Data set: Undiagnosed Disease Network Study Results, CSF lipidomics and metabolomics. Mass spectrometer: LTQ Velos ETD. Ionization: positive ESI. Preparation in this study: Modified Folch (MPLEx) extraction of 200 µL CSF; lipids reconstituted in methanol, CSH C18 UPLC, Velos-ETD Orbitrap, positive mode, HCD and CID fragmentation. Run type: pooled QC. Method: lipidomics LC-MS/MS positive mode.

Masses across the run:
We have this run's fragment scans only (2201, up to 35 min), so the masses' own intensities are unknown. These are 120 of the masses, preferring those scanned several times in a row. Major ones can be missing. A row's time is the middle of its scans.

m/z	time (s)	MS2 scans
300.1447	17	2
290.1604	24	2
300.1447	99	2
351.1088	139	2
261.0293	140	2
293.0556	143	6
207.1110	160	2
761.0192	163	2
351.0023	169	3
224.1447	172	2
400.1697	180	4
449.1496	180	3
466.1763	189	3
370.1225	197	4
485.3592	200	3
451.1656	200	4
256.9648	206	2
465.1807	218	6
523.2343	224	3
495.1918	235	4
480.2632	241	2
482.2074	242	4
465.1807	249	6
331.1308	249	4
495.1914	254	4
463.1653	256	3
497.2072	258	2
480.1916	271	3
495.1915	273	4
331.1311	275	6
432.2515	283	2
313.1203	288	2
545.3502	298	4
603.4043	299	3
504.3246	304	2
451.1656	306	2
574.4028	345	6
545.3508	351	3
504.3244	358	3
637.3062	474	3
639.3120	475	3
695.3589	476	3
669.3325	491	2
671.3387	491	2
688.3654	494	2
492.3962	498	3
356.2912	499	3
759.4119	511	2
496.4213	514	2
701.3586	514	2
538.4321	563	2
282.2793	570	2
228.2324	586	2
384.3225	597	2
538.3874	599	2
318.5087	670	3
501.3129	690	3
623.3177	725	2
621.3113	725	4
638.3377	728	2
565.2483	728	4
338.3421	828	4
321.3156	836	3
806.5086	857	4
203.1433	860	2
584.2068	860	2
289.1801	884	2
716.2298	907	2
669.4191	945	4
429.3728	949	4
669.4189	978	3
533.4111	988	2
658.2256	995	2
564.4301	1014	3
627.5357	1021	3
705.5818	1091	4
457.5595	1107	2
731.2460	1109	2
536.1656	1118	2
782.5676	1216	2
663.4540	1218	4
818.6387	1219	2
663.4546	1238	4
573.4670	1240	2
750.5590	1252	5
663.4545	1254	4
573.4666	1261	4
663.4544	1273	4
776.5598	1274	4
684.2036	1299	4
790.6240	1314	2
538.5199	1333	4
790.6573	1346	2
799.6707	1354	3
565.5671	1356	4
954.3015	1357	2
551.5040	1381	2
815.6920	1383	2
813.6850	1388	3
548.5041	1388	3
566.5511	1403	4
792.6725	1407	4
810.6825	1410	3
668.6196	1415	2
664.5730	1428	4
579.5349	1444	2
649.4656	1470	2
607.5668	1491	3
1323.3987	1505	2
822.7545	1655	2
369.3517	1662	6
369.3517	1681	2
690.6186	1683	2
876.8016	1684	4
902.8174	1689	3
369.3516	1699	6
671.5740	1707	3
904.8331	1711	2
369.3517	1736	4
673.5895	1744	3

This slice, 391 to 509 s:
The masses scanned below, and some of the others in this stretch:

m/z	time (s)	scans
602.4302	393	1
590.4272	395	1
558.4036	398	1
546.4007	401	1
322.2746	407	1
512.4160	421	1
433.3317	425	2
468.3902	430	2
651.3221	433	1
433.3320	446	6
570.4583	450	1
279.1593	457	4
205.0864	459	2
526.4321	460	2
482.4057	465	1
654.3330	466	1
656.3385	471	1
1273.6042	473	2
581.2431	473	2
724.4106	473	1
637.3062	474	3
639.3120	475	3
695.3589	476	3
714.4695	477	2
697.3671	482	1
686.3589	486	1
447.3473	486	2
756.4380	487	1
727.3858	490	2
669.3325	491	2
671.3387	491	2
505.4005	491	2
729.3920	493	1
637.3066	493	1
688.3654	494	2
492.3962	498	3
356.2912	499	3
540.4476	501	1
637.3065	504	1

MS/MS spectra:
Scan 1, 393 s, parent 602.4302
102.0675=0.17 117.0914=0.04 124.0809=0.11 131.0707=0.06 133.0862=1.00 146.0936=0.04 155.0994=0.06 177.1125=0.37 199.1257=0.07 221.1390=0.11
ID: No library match. No confident formula. Fragments with one fitting formula: 133.0862 C6H13O3+, 131.0707 C6H11O3+.

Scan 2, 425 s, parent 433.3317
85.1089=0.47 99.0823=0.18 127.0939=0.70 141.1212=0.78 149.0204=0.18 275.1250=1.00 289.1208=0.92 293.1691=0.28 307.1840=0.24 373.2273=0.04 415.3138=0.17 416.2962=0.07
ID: Tentative composition C27H45O4+. A better scan would help confirm this. Some main peaks are unassigned, so the spectrum may be mixed.

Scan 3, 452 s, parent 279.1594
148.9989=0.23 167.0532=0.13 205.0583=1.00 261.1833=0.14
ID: The ion is C16H23O4+. A better scan would help confirm this. Some main peaks are unassigned, so the spectrum may be mixed.

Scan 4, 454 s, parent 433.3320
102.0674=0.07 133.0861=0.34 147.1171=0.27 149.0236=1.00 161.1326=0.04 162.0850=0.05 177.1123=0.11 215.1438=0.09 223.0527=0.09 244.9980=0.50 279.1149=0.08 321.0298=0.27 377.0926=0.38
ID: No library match. No confident formula. Fragments with one fitting formula: 147.1171 C11H15+, 133.0861 C6H13O3+.

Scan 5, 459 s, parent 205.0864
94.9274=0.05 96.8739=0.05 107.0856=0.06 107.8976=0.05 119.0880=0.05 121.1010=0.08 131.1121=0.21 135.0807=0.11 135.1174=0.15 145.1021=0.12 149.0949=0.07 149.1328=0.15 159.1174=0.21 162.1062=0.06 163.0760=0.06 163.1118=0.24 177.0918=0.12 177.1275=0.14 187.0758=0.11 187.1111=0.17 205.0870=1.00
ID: Tentative composition C12H13O3+. A better scan would help confirm this.

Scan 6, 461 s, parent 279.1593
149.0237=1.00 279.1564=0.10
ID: [M+H]+ of C16H22O4; a weak lead is Dibutyl phthalate, CCCCOC(=O)c1ccccc1C(=O)OCCCC or something close to it.

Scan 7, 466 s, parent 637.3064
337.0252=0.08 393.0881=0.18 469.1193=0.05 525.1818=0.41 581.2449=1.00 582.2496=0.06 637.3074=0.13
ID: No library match. Tentative formulas, best first: C33H51O8P2+, score 0.16. Precursor loses C4H8 to 581.2449.

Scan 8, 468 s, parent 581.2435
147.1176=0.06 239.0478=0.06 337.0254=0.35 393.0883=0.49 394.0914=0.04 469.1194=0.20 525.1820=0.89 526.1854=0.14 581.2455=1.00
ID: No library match. No confident formula. Precursor loses C4H8 to 525.1820. Fragments with one fitting formula: 147.1176 C11H15+.

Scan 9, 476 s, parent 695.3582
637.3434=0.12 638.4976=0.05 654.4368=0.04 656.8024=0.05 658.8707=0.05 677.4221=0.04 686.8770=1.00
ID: Tentative composition C35H57N2O8P2+. This ion alone may not settle the call. Some main peaks are unassigned, so the spectrum may be mixed.

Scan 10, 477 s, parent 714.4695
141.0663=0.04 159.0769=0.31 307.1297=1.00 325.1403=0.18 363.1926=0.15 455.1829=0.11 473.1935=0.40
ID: Likely Antioxidant 697, CC(C)(C)c1cc(CCC(=O)OCCNC(=O)C(=O)NCCOC(=O)CCc2cc(C(C)(C)C)c(O)c(C(C)(C)C)c2)cc(C(C)(C)C)c1O (C40H60N2O8, [M+NH4]+).
Structure candidates for C40H60N2O8 [M+NH4]+, most likely first:
Antioxidant 697, CC(C)(C)c1cc(CCC(=O)OCCNC(=O)C(=O)NCCOC(=O)CCc2cc(C(C)(C)C)c(O)c(C(C)(C)C)c2)cc(C(C)(C)C)c1O: 0.84
something else: 0.16

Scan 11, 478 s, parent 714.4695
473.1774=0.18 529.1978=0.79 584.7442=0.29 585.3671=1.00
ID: Tentative composition C40H64N3O8+. A better scan would help confirm this.

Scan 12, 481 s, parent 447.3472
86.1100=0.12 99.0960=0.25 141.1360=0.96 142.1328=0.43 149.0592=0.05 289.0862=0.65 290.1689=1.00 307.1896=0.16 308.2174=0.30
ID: Tentative composition C28H47O4+. Some main peaks are unassigned, so the spectrum may be mixed.

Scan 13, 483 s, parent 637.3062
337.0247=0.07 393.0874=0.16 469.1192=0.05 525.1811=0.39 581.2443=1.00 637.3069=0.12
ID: Tentative composition C33H51O8P2+. This ion alone may not settle the call.

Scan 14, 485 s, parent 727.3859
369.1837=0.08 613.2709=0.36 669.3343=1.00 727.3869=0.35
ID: Best formula C38H47FN10O4 as [M+H]+; not identified further.

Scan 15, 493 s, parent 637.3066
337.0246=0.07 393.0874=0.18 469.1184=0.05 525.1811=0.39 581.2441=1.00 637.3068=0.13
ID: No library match. Tentative formulas, best first: C29H49O15+, score 0.86. If right, neutral C29H48O15, [M+H]+. Precursor loses C4H8 to 581.2441.

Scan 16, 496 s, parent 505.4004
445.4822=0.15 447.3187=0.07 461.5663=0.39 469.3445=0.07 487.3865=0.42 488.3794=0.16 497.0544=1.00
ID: Tentative composition C30H53N2O4+. Some main peaks are unassigned, so the spectrum may be mixed.

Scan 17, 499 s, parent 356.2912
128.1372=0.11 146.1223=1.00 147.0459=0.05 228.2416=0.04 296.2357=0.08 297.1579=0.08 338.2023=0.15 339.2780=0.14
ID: The ion is C19H38N3O3+. A better scan would help confirm this.

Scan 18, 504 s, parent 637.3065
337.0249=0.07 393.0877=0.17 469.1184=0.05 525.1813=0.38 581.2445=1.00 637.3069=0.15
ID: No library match. Tentative formulas, best first: C29H49O15+, score 0.82. If right, neutral C29H48O15, [M+H]+. Precursor loses C4H8 to 581.2445.

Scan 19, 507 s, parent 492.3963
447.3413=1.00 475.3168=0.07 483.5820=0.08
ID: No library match. Tentative formulas, best first: C30H55NO2P+, score 0.11.

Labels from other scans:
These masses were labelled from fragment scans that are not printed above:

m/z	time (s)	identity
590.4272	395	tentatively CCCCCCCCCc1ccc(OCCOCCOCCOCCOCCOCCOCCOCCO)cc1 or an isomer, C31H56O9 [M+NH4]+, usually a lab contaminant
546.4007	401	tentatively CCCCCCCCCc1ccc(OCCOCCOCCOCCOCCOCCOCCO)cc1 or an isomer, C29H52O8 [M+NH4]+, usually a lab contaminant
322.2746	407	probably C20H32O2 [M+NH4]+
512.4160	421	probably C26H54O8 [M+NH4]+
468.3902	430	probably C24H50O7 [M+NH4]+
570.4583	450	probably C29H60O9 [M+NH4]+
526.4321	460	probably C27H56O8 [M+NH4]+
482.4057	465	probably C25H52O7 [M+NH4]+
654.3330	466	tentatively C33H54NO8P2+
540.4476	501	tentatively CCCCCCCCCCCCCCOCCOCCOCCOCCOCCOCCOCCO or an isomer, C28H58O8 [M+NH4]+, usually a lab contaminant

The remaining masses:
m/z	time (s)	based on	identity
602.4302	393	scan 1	unknown
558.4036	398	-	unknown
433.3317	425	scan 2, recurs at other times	tentatively C27H45O4+ (the spectrum may be mixed) (perhaps background, or a peak's tail)
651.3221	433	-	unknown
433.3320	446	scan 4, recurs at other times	unknown (perhaps background, or a peak's tail)
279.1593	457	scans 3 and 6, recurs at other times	tentatively Dibutyl phthalate or an isomer, C16H22O4 [M+H]+, usually a lab contaminant (perhaps background, or a peak's tail)
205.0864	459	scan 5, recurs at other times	tentatively C12H13O3+ (perhaps background, or a peak's tail)
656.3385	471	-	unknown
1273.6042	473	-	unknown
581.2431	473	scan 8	unknown
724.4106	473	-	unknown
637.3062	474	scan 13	tentatively C33H51O8P2+
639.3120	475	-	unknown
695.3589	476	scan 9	tentatively C35H57N2O8P2+ (the spectrum may be mixed)
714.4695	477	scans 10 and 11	likely Antioxidant 697, C40H60N2O8 [M+NH4]+, usually a lab contaminant
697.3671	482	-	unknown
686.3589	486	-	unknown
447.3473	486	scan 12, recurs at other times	tentatively C28H47O4+ (the spectrum may be mixed) (perhaps background, or a peak's tail)
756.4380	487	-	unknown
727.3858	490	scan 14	probably C38H47FN10O4 [M+H]+
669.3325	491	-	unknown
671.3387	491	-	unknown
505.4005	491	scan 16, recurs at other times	tentatively C30H53N2O4+ (the spectrum may be mixed) (perhaps background, or a peak's tail)
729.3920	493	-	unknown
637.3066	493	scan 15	unknown
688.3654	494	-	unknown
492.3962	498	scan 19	unknown
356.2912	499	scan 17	probably C19H38N3O3+
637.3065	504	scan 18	unknown